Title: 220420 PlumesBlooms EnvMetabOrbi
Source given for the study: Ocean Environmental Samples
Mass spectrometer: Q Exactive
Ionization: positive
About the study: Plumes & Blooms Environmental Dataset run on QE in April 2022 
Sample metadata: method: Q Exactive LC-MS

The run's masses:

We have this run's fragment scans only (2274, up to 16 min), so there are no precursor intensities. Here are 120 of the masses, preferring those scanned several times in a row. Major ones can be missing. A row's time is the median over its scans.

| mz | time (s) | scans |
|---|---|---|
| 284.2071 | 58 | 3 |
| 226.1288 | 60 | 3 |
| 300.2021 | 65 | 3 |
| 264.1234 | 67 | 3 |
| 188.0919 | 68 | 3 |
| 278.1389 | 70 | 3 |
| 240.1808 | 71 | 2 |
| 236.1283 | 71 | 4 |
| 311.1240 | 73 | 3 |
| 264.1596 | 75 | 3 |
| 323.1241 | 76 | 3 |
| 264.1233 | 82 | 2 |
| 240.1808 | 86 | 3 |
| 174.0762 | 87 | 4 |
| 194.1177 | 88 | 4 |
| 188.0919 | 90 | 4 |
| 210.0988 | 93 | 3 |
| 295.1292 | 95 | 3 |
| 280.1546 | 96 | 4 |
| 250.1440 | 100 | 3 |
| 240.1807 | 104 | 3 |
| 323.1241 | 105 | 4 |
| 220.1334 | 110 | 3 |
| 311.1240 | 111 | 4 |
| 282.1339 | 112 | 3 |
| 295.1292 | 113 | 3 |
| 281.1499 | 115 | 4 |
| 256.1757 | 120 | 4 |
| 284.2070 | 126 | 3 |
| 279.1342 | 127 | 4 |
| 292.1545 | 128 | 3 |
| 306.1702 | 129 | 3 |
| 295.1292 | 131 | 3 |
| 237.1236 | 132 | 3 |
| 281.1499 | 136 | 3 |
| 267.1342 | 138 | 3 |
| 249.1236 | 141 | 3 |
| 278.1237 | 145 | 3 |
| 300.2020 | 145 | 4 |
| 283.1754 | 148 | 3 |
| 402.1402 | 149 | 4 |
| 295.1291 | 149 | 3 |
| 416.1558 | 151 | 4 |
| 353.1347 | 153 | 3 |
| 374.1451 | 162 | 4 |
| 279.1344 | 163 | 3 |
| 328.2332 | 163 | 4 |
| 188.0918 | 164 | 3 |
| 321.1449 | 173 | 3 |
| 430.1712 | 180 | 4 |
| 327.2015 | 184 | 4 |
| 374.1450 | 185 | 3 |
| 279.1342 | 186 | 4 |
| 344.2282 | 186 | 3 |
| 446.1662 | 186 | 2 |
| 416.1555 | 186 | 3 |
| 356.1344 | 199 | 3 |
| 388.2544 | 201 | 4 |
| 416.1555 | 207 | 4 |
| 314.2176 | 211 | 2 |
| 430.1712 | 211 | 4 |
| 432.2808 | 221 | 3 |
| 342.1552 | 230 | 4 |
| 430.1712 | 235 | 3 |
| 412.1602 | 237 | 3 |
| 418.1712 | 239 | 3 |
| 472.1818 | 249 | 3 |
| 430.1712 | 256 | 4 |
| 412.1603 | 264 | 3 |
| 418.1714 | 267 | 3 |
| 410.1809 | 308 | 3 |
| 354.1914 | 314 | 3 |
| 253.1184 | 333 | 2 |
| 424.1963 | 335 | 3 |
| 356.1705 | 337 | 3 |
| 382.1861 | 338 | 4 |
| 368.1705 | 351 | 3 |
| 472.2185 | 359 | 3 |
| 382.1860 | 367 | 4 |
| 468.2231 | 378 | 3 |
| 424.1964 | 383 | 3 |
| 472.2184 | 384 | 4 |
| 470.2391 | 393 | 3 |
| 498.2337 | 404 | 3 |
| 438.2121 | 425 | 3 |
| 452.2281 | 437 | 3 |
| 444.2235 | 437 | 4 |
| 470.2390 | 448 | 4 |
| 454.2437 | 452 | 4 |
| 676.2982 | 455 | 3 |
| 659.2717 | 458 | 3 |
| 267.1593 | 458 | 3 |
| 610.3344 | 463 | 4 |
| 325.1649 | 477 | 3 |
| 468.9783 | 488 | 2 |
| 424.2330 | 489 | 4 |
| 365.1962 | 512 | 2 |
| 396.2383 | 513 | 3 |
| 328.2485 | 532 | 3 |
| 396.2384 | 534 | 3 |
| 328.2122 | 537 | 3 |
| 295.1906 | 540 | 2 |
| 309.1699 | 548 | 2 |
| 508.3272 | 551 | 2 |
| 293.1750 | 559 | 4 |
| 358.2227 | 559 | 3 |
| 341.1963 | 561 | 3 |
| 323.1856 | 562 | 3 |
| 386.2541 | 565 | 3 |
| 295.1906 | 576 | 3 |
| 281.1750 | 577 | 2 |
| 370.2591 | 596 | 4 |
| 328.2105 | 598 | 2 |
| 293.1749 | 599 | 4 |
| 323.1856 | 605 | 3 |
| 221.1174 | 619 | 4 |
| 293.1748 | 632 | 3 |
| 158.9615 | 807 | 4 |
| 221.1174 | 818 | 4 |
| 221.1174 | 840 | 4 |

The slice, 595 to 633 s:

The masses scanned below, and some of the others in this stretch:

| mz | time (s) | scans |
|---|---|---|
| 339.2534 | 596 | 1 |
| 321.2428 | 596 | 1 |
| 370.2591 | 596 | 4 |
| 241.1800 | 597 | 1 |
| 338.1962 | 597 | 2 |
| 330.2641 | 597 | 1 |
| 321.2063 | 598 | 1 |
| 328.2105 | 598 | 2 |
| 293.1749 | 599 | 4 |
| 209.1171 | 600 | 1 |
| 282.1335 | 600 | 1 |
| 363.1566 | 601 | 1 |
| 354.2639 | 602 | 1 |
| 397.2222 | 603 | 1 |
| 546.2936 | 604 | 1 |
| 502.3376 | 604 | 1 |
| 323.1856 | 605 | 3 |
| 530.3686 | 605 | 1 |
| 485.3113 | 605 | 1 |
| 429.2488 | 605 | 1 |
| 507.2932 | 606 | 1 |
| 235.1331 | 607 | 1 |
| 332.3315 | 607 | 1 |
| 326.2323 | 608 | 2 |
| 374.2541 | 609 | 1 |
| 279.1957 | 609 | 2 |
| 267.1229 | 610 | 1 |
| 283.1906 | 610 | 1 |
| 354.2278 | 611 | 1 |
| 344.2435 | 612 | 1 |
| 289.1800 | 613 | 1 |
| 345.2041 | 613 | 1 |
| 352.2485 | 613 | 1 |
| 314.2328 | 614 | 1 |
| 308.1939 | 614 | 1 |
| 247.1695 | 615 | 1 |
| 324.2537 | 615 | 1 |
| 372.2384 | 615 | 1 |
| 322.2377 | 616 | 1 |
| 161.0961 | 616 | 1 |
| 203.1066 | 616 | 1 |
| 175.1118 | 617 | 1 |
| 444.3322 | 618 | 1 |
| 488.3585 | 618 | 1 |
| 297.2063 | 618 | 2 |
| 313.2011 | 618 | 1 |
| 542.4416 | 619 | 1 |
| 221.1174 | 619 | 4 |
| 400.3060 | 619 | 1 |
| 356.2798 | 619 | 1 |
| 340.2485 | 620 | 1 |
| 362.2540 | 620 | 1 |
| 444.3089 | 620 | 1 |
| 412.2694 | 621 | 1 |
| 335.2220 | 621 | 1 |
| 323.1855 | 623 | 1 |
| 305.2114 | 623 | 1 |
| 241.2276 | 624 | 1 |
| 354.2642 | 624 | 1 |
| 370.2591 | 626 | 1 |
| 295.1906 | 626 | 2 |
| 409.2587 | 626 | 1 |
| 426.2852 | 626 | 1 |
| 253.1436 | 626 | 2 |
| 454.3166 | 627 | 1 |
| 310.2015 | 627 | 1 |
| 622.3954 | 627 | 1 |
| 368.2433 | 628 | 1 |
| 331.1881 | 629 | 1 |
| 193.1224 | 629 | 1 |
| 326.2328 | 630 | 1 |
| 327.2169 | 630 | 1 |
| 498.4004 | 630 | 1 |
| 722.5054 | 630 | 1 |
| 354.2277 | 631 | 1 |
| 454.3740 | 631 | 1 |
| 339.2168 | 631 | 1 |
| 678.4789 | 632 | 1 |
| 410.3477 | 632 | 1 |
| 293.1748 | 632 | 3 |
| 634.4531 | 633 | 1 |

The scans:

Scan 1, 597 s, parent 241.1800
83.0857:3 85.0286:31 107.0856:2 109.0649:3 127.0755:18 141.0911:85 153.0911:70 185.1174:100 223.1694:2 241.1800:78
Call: Composition C14H25O3+; not identified further. Estimated probability 1.00.
Peaks:
- 241.1800 = C14H25O3+ precursor
- 185.1174 = C10H17O3+ (loss of C4H8)
- 153.0911 = C9H13O2+ (loss of C5H12O)
- 141.0911 = C8H13O2+ (loss of C6H12O)
- 127.0755 = C7H11O2+ (loss of C7H14O)
- 85.0286 = C4H5O2+ (loss of C10H20O)

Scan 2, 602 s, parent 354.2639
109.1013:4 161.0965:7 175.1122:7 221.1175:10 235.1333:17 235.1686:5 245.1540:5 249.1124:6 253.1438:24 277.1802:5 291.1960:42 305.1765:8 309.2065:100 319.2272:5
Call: C20H36NO4+; most likely C20H32O4 as [M+NH4]+. No structure assigned. Estimated probability 0.96.
Peaks:
- 319.2272 = C20H31O3+ (loss of H2O + NH3)
- 309.2065 = C18H29O4+ (loss of C2H7N)
- 291.1960 = C18H27O3+
- 277.1802 = C17H25O3+
- 253.1438 = C14H21O4+ (loss of C6H15N)
- 235.1686 = C15H23O2+ (loss of C5H13NO2)
- 175.1122 = C12H15O+
- 161.0965 = C11H13O+
- 109.1013 = C8H13+

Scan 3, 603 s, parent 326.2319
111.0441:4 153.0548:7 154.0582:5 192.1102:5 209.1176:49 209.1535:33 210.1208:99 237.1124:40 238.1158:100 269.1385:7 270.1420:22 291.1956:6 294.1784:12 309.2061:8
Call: Tentative composition C18H32NO4+. Some main peaks are unassigned, so the spectrum may be mixed.

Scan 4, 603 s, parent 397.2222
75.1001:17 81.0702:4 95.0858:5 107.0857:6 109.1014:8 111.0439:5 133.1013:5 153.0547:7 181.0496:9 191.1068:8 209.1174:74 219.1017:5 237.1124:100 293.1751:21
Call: C21H33O7+; most likely C21H32O7 as [M+H]+. No structure assigned. Estimated probability 0.81.
Peaks:
- 293.1751 = C17H25O4+ (loss of C4H8O3)
- 237.1124 = C13H17O4+ (loss of C8H16O3)
- 219.1017 = C13H15O3+ (loss of C8H18O4)
- 209.1174 = C12H17O3+ (loss of C9H16O4)
- 191.1068 = C12H15O2+
- 181.0496 = C9H9O4+
- 153.0547 = C8H9O3+
- 133.1013 = C10H13+
- 111.0439 = C6H7O2+
- 109.1014 = C8H13+
- 107.0857 = C8H11+
- 95.0858 = C7H11+
- 81.0702 = C6H9+

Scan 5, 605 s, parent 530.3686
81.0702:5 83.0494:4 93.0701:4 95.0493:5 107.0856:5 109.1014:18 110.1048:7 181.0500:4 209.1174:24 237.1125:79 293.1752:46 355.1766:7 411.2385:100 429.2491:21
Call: By mass alone: 109.1014 C8H13+, 107.0856 C8H11+, 95.0493 C6H7O+. Formula: undetermined. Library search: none.

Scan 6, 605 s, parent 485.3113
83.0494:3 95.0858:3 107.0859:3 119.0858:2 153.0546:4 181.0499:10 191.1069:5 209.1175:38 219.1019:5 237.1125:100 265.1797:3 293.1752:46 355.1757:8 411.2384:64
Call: C26H45O8+; most likely C26H44O8 as [M+H]+. No structure assigned. Estimated probability 0.88.
Peaks:
- 411.2384 = C22H35O7+ (loss of C4H10O)
- 355.1757 = C18H27O7+ (loss of C8H18O)
- 293.1752 = C17H25O4+ (loss of C9H20O4)
- 237.1125 = C13H17O4+
- 219.1019 = C13H15O3+
- 209.1175 = C12H17O3+
- 191.1069 = C12H15O2+
- 181.0499 = C9H9O4+
Candidates for C26H44O8 [M+H]+, with the chance of each:
- tetrabutyl cyclohexane-1,2,4,5-tetracarboxylate, CCCCOC(=O)C1CC(C(=O)OCCCC)C(C(=O)OCCCC)CC1C(=O)OCCCC (0.20)
- CC(C)COC(=O)C1CC(C(=O)OCC(C)C)C(C(=O)OCC(C)C)CC1C(=O)OCC(C)C (0.16)
- tetrabutyl cyclohexane-1,1,2,2-tetracarboxylate, CCCCOC(=O)C1(C(=O)OCCCC)CCCCC1(C(=O)OCCCC)C(=O)OCCCC (0.04)
- CC(C)COC(=O)C1(C(=O)OCC(C)C)CCCCC1(C(=O)OCC(C)C)C(=O)OCC(C)C (0.03)
- not listed (0.57)

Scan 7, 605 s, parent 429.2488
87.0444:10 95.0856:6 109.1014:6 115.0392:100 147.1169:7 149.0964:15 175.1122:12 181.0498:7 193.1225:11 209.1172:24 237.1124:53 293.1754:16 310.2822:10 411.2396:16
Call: C22H37O8+; most likely C22H36O8 as [M+H]+. No structure assigned. Estimated probability 0.82.
Peaks:
- 293.1754 = C17H25O4+ (loss of C5H12O4)
- 237.1124 = C13H17O4+ (loss of C9H20O4)
- 209.1172 = C12H17O3+
- 193.1225 = C12H17O2+
- 181.0498 = C9H9O4+
- 175.1122 = C12H15O+
- 149.0964 = C10H13O+
- 147.1169 = C11H15+
- 115.0392 = C5H7O3+
- 109.1014 = C8H13+
- 95.0856 = C7H11+
- 87.0444 = C4H7O2+

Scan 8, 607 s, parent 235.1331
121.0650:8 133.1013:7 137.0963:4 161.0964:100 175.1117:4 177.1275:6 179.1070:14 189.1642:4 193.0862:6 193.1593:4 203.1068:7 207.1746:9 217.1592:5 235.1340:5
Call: C14H19O3+; most likely C14H18O3 as [M+H]+. No structure assigned. Estimated probability 0.84.
Peaks:
- 235.1340 = C14H19O3+ precursor
- 203.1068 = C13H15O2+ (loss of CH4O)
- 193.0862 = C11H13O3+ (loss of C3H6)
- 179.1070 = C11H15O2+ (loss of C3H4O)
- 177.1275 = C12H17O+ (loss of C2H2O2)
- 161.0964 = C11H13O+ (loss of C3H6O2)
- 137.0963 = C9H13O+ (loss of C5H6O2)
- 133.1013 = C10H13+ (loss of C4H6O3)
- 121.0650 = C8H9O+ (loss of C6H10O2)

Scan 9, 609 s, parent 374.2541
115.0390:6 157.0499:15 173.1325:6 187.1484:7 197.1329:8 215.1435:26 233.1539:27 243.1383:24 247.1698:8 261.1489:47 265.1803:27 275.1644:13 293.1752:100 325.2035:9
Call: C19H36NO6+; most likely C19H32O6 as [M+NH4]+. No structure assigned. Estimated probability 0.98.
Peaks:
- 293.1752 = C17H25O4+
- 275.1644 = C17H23O3+
- 265.1803 = C16H25O3+
- 261.1489 = C16H21O3+
- 247.1698 = C16H23O2+
- 243.1383 = C16H19O2+
- 197.1329 = C15H17+
- 187.1484 = C14H19+
- 173.1325 = C13H17+
- 157.0499 = C7H9O4+
- 115.0390 = C5H7O3+

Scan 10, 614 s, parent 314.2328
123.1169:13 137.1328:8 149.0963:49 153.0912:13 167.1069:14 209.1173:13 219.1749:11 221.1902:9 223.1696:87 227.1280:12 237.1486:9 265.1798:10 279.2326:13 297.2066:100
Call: Composition C17H32NO4+; not identified further. Estimated probability 1.00.
Peaks:
- 297.2066 = C17H29O4+ (loss of NH3)
- 265.1798 = C16H25O3+
- 237.1486 = C14H21O3+
- 227.1280 = C12H19O4+ (loss of C5H13N)
- 223.1696 = C14H23O2+ (loss of C3H9NO2)
- 221.1902 = C15H25O+ (loss of C2H7NO3)
- 219.1749 = C15H23O+
- 167.1069 = C10H15O2+ (loss of C7H17NO2)
- 153.0912 = C9H13O2+ (loss of C8H19NO2)
- 149.0963 = C10H13O+
- 137.1328 = C10H17+ (loss of C7H15NO4)
- 123.1169 = C9H15+ (loss of C8H17NO4)

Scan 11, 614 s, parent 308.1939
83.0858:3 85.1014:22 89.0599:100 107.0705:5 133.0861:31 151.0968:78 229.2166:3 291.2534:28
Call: Tentative composition C18H27O4+. The selected precursor is its M+1 isotope peak. Estimated probability 0.65.

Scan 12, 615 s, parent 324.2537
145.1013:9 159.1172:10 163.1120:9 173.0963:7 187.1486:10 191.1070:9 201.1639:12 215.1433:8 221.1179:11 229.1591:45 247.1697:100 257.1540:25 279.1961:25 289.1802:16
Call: Composition C19H34NO3+; not identified further. Estimated probability 1.00.
Peaks:
- 279.1961 = C17H27O3+ (loss of C2H7N)
- 247.1697 = C16H23O2+
- 229.1591 = C16H21O+
- 173.0963 = C12H13O+
- 163.1120 = C11H15O+ (loss of C8H19NO2)
- 159.1172 = C12H15+
- 145.1013 = C11H13+

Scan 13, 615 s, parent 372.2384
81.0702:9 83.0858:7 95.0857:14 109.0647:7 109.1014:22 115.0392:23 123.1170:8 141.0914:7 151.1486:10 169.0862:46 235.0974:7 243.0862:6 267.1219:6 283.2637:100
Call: Composition C19H34NO6+; not identified further. Another ion of the same compound would help confirm this. Estimated probability 0.95.
Peaks:
- 243.0862 = C11H15O6+ (loss of C8H19N)
- 169.0862 = C9H13O3+
- 151.1486 = C11H19+
- 141.0914 = C8H13O2+
- 123.1170 = C9H15+
- 115.0392 = C5H7O3+
- 109.1014 = C8H13+
- 109.0647 = C7H9O+
- 95.0857 = C7H11+
- 83.0858 = C6H11+
- 81.0702 = C6H9+

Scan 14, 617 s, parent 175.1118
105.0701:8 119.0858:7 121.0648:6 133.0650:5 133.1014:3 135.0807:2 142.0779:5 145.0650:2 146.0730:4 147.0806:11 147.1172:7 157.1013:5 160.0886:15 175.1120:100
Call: Composition C12H15O+; not identified further. Estimated probability 1.00.
Peaks:
- 175.1120 = C12H15O+ precursor
- 160.0886 = C11H12O+•
- 157.1013 = C12H13+ (loss of H2O)
- 147.1172 = C11H15+ (loss of CO)
- 147.0806 = C10H11O+ (loss of C2H4)
- 146.0730 = C10H10O+•
- 145.0650 = C10H9O+ (loss of C2H6)
- 142.0779 = C11H10+•
- 135.0807 = C9H11O+ (loss of C3H4)
- 133.1014 = C10H13+ (loss of C2H2O)
- 133.0650 = C9H9O+ (loss of C3H6)
- 121.0648 = C8H9O+ (loss of C4H6)
- 119.0858 = C9H11+ (loss of C3H4O)
- 105.0701 = C8H9+ (loss of C4H6O)

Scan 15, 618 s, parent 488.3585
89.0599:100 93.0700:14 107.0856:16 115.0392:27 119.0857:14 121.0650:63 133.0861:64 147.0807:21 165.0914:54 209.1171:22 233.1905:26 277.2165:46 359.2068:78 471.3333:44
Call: Tentatively CC(C)(C)CC(C)(C)c1ccc(OCCOCCOCCOCCOCCOCCO)cc1 (C26H46O7, [M+NH4]+). Estimated probability 0.51. Likely class: Benzene and substituted derivatives.
Peaks:
- 471.3333 = C26H47O7+ (loss of NH3)
- 359.2068 = C18H31O7+ (loss of C8H19N)
- 233.1905 = C16H25O+
- 209.1171 = C12H17O3+
- 165.0914 = C10H13O2+
- 147.0807 = C10H11O+
- 121.0650 = C8H9O+
- 119.0857 = C9H11+
- 115.0392 = C5H7O3+
- 107.0856 = C8H11+
- 93.0700 = C7H9+
Candidates for C26H46O7 [M+NH4]+, with the chance of each:
- CC(C)(C)CC(C)(C)c1ccc(OCCOCCOCCOCCOCCOCCO)cc1 (0.51)
- not listed (0.49)

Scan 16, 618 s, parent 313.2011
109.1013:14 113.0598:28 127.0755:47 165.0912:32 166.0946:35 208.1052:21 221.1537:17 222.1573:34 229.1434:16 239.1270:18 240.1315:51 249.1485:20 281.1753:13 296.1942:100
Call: Tentative composition C17H29O5+. This scan alone may not settle the call.

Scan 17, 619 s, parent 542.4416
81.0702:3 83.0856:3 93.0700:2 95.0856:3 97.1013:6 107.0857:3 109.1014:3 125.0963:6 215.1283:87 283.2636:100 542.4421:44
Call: Tentative composition C31H60NO6+. Estimated probability 0.67.
Peaks:
- 542.4421 = C31H60NO6+ precursor
- 283.2636 = C18H35O2+
- 215.1283 = C11H19O4+
- 125.0963 = C8H13O+
- 97.1013 = C7H13+
Candidates for C31H60NO6 [M]+, with the chance of each:
- CCCCCCCCCCCCCCCC(=O)OCC[N+](C)(C)CCOC(=O)CCCCCCCC(=O)O (in silico) (0.15)
- not listed (0.85)

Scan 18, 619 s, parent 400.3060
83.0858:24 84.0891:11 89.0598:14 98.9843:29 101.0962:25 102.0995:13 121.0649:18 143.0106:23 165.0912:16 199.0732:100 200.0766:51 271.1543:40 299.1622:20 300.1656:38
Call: C22H42NO5+; most likely C22H38O5 as [M+NH4]+. No structure assigned. Some main peaks are unassigned, so the spectrum may be mixed.

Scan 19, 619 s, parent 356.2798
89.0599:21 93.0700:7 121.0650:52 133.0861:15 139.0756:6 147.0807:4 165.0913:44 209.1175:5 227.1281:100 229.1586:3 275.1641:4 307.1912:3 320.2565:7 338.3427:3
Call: Tentatively CC(C)(C)CC(C)(C)c1ccc(OCCOCCOCCO)cc1 (C20H34O4, [M+NH4]+). Estimated probability 0.62.
Peaks:
- 227.1281 = C12H19O4+ (loss of C8H19N)
- 165.0913 = C10H13O2+
- 139.0756 = C8H11O2+
- 121.0650 = C8H9O+
- 93.0700 = C7H9+
Candidates for C20H34O4 [M+NH4]+, with the chance of each:
- CC(C)(C)CC(C)(C)c1ccc(OCCOCCOCCO)cc1 (0.62)
- CCCCCC(C)(C)c1ccc(OCCOCCOCCO)cc1 (0.06)
- not listed (0.32)

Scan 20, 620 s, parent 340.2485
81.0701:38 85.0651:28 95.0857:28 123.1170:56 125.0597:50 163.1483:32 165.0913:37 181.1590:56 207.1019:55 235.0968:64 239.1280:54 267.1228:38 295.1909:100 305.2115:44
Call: C19H34NO4+; most likely C19H30O4 as [M+NH4]+. No structure assigned. Estimated probability 0.96.
Peaks:
- 305.2115 = C19H29O3+ (loss of H2O + NH3)
- 295.1909 = C17H27O4+ (loss of C2H7N)
- 239.1280 = C13H19O4+ (loss of C6H15N)
- 181.1590 = C12H21O+ (loss of C7H13NO3)
- 165.0913 = C10H13O2+ (loss of C9H21NO2)
- 163.1483 = C12H19+ (loss of C7H15NO4)
- 125.0597 = C7H9O2+
- 123.1170 = C9H15+
- 95.0857 = C7H11+
- 85.0651 = C5H9O+
- 81.0701 = C6H9+

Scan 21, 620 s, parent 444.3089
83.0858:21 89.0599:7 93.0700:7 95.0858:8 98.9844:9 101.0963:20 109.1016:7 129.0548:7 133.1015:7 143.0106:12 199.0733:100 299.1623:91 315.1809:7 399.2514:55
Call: C20H47NO7P+; most likely C20H43O7P as [M+NH4]+. No structure assigned. Estimated probability 0.81.
Peaks:
- 399.2514 = C18H40O7P+ (loss of C2H7N)
- 299.1623 = C12H28O6P+ (loss of C8H19NO)
- 199.0733 = C6H16O5P+
- 143.0106 = C2H8O5P+
- 133.1015 = C10H13+
- 129.0548 = C6H9O3+
- 109.1016 = C8H13+
- 101.0963 = C6H13O+
- 98.9844 = H4O4P+
- 95.0858 = C7H11+
- 93.0700 = C7H9+
- 89.0599 = C4H9O2+
- 83.0858 = C6H11+
Candidates for C20H43O7P [M+NH4]+, with the chance of each:
- CCCCCCOCCOP(=O)(OCCOCCCC)OCCOCCCC (in silico) (0.10)
- not listed (0.90)

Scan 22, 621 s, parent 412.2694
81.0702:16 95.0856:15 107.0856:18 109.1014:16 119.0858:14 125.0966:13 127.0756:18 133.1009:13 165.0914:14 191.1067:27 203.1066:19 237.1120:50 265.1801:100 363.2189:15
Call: Tentative composition C22H38NO6+. Estimated probability 0.57.
Peaks:
- 265.1801 = C16H25O3+ (loss of C6H13NO3)
- 237.1120 = C13H17O4+ (loss of C9H21NO2)
- 203.1066 = C13H15O2+
- 191.1067 = C12H15O2+
- 165.0914 = C10H13O2+
- 133.1009 = C10H13+
- 127.0756 = C7H11O2+
- 125.0966 = C8H13O+
- 119.0858 = C9H11+
- 109.1014 = C8H13+
- 107.0856 = C8H11+
- 95.0856 = C7H11+
- 81.0702 = C6H9+

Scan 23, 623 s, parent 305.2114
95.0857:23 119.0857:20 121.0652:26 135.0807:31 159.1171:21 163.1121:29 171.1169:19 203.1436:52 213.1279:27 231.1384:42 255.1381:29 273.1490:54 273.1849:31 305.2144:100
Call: Precursor loses CH4O to 273.1849. By mass alone: 171.1169 C13H15+, 163.1121 C11H15O+, 159.1171 C12H15+, 135.0807 C9H11O+, 121.0652 C8H9O+, 119.0857 C9H11+, 95.0857 C7H11+. Formula: undetermined. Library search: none.

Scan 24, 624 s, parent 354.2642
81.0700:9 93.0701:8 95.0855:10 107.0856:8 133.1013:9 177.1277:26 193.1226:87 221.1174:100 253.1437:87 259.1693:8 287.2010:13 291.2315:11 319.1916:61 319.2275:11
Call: C20H36NO4+; most likely C20H32O4 as [M+NH4]+. No structure assigned. Estimated probability 0.92.
Peaks:
- 319.2275 = C20H31O3+ (loss of H2O + NH3)
- 291.2315 = C19H31O2+ (loss of CH5NO2)
- 287.2010 = C19H27O2+
- 259.1693 = C17H23O2+
- 253.1437 = C14H21O4+ (loss of C6H15N)
- 193.1226 = C12H17O2+ (loss of C8H19NO2)
- 177.1277 = C12H17O+ (loss of C8H19NO3)
- 133.1013 = C10H13+
- 107.0856 = C8H11+
- 95.0855 = C7H11+
- 93.0701 = C7H9+
- 81.0700 = C6H9+

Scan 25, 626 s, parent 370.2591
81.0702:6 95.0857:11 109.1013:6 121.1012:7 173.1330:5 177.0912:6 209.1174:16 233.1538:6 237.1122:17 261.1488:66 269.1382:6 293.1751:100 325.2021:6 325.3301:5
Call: C20H36NO5+; most likely C20H32O5 as [M+NH4]+. No structure assigned. Estimated probability 0.97.
Peaks:
- 325.2021 = C18H29O5+ (loss of C2H7N)
- 293.1751 = C17H25O4+
- 269.1382 = C14H21O5+ (loss of C6H15N)
- 209.1174 = C12H17O3+ (loss of C8H19NO2)
- 177.0912 = C11H13O2+
- 173.1330 = C13H17+
- 121.1012 = C9H13+
- 109.1013 = C8H13+
- 95.0857 = C7H11+
- 81.0702 = C6H9+

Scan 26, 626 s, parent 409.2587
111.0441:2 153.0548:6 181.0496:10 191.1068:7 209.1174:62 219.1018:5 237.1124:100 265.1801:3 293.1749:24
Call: Tentative composition C23H37O6+. Estimated probability 0.85.
Peaks:
- 293.1749 = C17H25O4+ (loss of C6H12O2)
- 237.1124 = C13H17O4+ (loss of C10H20O2)
- 219.1018 = C13H15O3+ (loss of C10H22O3)
- 209.1174 = C12H17O3+
- 191.1068 = C12H15O2+
- 181.0496 = C9H9O4+
- 153.0548 = C8H9O3+

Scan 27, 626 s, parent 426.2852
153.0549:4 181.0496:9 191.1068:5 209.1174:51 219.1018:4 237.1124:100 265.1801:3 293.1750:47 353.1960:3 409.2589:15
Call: C23H40NO6+; most likely C23H36O6 as [M+NH4]+. No structure assigned. Estimated probability 0.93.
Peaks:
- 409.2589 = C23H37O6+ (loss of NH3)
- 293.1750 = C17H25O4+ (loss of C6H15NO2)
- 237.1124 = C13H17O4+ (loss of C10H23NO2)
- 219.1018 = C13H15O3+
- 209.1174 = C12H17O3+
- 191.1068 = C12H15O2+
- 181.0496 = C9H9O4+

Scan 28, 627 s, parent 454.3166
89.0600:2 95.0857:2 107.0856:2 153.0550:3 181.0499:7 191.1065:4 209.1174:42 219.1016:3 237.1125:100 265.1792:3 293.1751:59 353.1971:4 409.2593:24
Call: C25H44NO6+; most likely C25H40O6 as [M+NH4]+. No structure assigned. Estimated probability 0.94.
Peaks:
- 409.2593 = C23H37O6+ (loss of C2H7N)
- 293.1751 = C17H25O4+ (loss of C8H19NO2)
- 237.1125 = C13H17O4+
- 209.1174 = C12H17O3+
- 181.0499 = C9H9O4+

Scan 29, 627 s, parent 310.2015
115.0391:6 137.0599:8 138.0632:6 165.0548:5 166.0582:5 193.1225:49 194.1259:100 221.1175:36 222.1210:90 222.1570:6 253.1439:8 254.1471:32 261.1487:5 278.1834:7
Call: Tentative composition C17H28NO4+. Some main peaks are unassigned, so the spectrum may be mixed.

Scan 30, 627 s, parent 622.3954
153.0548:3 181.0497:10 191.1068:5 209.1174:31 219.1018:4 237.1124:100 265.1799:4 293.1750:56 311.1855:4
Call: Tentative composition C34H56NO9+. Estimated probability 0.55.
Peaks:
- 311.1855 = C17H27O5+
- 293.1750 = C17H25O4+
- 265.1799 = C16H25O3+
- 237.1124 = C13H17O4+
- 219.1018 = C13H15O3+
- 209.1174 = C12H17O3+
- 191.1068 = C12H15O2+
- 181.0497 = C9H9O4+

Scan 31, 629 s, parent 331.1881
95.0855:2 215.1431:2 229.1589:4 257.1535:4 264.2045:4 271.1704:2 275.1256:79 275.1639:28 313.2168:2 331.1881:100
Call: Composition C18H28NaO4+; not identified further. Another ion of the same compound would help confirm this. Estimated probability 0.97.
Peaks:
- 331.1881 = C18H28NaO4+ precursor
- 275.1639 = C17H23O3+
- 275.1256 = C14H20NaO4+ (loss of C4H8)
- 257.1535 = C17H21O2+
- 229.1589 = C16H21O+

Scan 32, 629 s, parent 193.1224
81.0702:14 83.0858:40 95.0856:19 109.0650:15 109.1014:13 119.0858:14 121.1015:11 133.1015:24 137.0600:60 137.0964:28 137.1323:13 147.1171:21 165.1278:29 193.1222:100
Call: Composition C12H17O2+; not identified further. Estimated probability 1.00.
Peaks:
- 193.1222 = C12H17O2+ precursor
- 165.1278 = C11H17O+ (loss of CO)
- 147.1171 = C11H15+ (loss of CH2O2)
- 137.1323 = C10H17+ (loss of C2O2)
- 137.0964 = C9H13O+ (loss of C3H4O)
- 137.0600 = C8H9O2+ (loss of C4H8)
- 133.1015 = C10H13+ (loss of C2H4O2)
- 121.1015 = C9H13+ (loss of C3H4O2)
- 119.0858 = C9H11+ (loss of C3H6O2)
- 109.1014 = C8H13+ (loss of C4H4O2)
- 109.0650 = C7H9O+ (loss of C5H8O)
- 95.0856 = C7H11+ (loss of C5H6O2)
- 83.0858 = C6H11+ (loss of C6H6O2)
- 81.0702 = C6H9+ (loss of C6H8O2)

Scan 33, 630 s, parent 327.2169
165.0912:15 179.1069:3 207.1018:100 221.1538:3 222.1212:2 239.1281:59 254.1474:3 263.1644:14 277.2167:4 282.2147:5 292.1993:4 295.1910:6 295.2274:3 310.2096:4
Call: Tentative composition C18H31O5+. Another ion of the same compound would help confirm this. Some main peaks are unassigned, so the spectrum may be mixed.

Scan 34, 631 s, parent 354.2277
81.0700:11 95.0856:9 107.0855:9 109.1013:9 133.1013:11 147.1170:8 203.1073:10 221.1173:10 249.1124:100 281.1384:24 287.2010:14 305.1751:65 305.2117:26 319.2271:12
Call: Tentative composition C19H32NO5+. This scan alone may not settle the call.

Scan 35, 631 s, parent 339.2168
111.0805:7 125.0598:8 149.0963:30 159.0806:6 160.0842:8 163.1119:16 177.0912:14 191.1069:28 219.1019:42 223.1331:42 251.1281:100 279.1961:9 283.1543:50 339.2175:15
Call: Composition C19H31O5+; not identified further. Estimated probability 0.99.
Peaks:
- 339.2175 = C19H31O5+ precursor
- 283.1543 = C15H23O5+ (loss of C4H8)
- 279.1961 = C17H27O3+ (loss of C2H4O2)
- 251.1281 = C14H19O4+ (loss of C5H12O)
- 223.1331 = C13H19O3+ (loss of C6H12O2)
- 191.1069 = C12H15O2+ (loss of C7H16O3)
- 177.0912 = C11H13O2+ (loss of C8H18O3)
- 163.1119 = C11H15O+ (loss of C8H16O4)
- 159.0806 = C11H11O+
- 149.0963 = C10H13O+ (loss of C9H18O4)
- 125.0598 = C7H9O2+
- 111.0805 = C7H11O+

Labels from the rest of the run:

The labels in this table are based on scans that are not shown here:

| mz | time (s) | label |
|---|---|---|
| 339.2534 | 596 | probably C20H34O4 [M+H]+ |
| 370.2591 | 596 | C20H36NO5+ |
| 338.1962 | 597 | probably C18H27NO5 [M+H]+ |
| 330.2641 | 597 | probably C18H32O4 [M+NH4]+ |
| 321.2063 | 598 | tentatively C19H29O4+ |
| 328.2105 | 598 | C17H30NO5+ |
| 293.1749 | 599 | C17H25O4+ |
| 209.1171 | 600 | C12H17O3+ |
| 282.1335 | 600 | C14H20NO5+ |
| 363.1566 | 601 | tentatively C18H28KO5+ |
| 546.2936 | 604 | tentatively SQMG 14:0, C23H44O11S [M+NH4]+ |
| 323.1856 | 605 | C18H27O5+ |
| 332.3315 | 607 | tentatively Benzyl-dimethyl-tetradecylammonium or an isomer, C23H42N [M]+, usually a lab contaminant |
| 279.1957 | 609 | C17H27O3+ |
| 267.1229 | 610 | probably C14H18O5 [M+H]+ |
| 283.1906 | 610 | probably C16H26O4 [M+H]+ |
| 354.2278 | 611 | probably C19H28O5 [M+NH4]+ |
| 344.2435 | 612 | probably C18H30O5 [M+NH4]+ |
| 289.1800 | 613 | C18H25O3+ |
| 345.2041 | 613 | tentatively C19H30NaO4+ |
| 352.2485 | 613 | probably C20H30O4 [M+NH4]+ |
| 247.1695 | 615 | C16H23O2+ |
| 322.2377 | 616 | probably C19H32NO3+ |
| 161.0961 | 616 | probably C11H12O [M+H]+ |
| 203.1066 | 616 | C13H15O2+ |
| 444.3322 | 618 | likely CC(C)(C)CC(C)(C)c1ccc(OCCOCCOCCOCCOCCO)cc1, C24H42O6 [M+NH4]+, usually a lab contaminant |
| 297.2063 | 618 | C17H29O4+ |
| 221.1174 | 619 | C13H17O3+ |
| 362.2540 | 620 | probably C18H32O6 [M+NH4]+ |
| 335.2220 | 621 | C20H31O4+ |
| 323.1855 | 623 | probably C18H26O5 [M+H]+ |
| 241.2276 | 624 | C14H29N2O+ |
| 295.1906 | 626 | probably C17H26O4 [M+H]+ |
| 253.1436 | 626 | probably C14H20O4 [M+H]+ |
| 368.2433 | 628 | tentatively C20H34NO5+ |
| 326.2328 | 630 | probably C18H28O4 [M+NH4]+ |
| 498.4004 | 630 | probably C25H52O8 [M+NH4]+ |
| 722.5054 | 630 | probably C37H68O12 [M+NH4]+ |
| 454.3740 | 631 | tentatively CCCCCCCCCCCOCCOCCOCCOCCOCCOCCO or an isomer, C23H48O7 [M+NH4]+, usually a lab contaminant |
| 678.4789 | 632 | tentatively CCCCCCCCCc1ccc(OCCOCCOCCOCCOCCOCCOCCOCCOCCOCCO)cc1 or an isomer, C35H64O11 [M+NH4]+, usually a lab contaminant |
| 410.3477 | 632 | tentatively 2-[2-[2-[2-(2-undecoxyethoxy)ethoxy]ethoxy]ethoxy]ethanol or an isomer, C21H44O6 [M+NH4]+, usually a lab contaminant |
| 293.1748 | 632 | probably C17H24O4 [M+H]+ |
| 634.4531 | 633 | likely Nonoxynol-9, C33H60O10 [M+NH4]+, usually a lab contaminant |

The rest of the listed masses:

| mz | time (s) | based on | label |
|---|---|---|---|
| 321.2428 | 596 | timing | probably [M+H-H2O]+ of the molecule that gives 339.2534 (C20H34O4) |
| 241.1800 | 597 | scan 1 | C14H25O3+ |
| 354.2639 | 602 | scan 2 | probably C20H32O4 [M+NH4]+ |
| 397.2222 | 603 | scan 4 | probably C21H32O7 [M+H]+ |
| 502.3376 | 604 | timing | probably [M+NH4]+ of the molecule that gives 485.3113 (C26H44O8) |
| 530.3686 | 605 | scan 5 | not assigned |
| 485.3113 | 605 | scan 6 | probably C26H44O8 [M+H]+ |
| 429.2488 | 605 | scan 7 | probably C22H36O8 [M+H]+ |
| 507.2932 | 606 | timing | probably [M+Na]+ of the molecule that gives 485.3113 (C26H44O8) |
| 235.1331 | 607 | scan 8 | probably C14H18O3 [M+H]+ |
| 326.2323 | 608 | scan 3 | tentatively C18H32NO4+ (the spectrum may be mixed) |
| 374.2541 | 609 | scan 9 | probably C19H32O6 [M+NH4]+ |
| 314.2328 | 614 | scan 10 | C17H32NO4+ |
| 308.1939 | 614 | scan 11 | perhaps an isotope peak of C18H27O4+ |
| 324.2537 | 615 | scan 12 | C19H34NO3+ |
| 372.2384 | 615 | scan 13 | probably C19H34NO6+ |
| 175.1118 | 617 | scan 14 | C12H15O+ |
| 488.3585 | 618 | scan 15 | tentatively CC(C)(C)CC(C)(C)c1ccc(OCCOCCOCCOCCOCCOCCO)cc1, C26H46O7 [M+NH4]+, usually a lab contaminant |
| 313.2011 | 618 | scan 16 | tentatively C17H29O5+ |
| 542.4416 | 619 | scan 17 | tentatively C31H60NO6+ |
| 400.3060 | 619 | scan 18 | probably C22H38O5 [M+NH4]+ (the spectrum may be mixed) |
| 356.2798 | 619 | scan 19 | tentatively CC(C)(C)CC(C)(C)c1ccc(OCCOCCOCCO)cc1, C20H34O4 [M+NH4]+, usually a lab contaminant |
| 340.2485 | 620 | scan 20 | probably C19H30O4 [M+NH4]+ |
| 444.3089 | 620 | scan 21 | probably C20H43O7P [M+NH4]+ |
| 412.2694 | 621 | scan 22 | tentatively C22H38NO6+ |
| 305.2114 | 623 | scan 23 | not assigned |
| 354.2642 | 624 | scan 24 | probably C20H32O4 [M+NH4]+ |
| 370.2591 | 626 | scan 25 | probably C20H32O5 [M+NH4]+ |
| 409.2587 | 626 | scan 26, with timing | probably [M+H]+ of the molecule that gives 426.2852 (C23H36O6) |
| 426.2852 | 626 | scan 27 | probably C23H36O6 [M+NH4]+ |
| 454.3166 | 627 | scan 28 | probably C25H40O6 [M+NH4]+ |
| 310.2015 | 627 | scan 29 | tentatively C17H28NO4+ (the spectrum may be mixed) |
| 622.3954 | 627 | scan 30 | tentatively C34H56NO9+ |
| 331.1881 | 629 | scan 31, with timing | probably [M+Na]+ of the molecule that gives 326.2328 (C18H28O4) |
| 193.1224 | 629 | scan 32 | C12H17O2+ |
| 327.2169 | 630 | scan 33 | tentatively C18H31O5+ (the spectrum may be mixed) |
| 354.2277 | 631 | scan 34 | tentatively C19H32NO5+ |
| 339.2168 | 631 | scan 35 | C19H31O5+ |

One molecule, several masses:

- At 596 s, 2 masses probably come from one molecule, C20H34O4: 339.2534 [M+H]+ and 321.2428 [M+H-H2O]+.
- At 605 s, 3 masses probably come from one molecule, C26H44O8: 485.3113 [M+H]+, 507.2932 [M+Na]+ and 502.3376 [M+NH4]+.
- At 626 s, 2 masses probably come from one molecule, C23H36O6: 426.2852 [M+NH4]+ and 409.2587 [M+H]+.
- At 630 s, 2 masses probably come from one molecule, C18H28O4: 326.2328 [M+NH4]+ and 331.1881 [M+Na]+.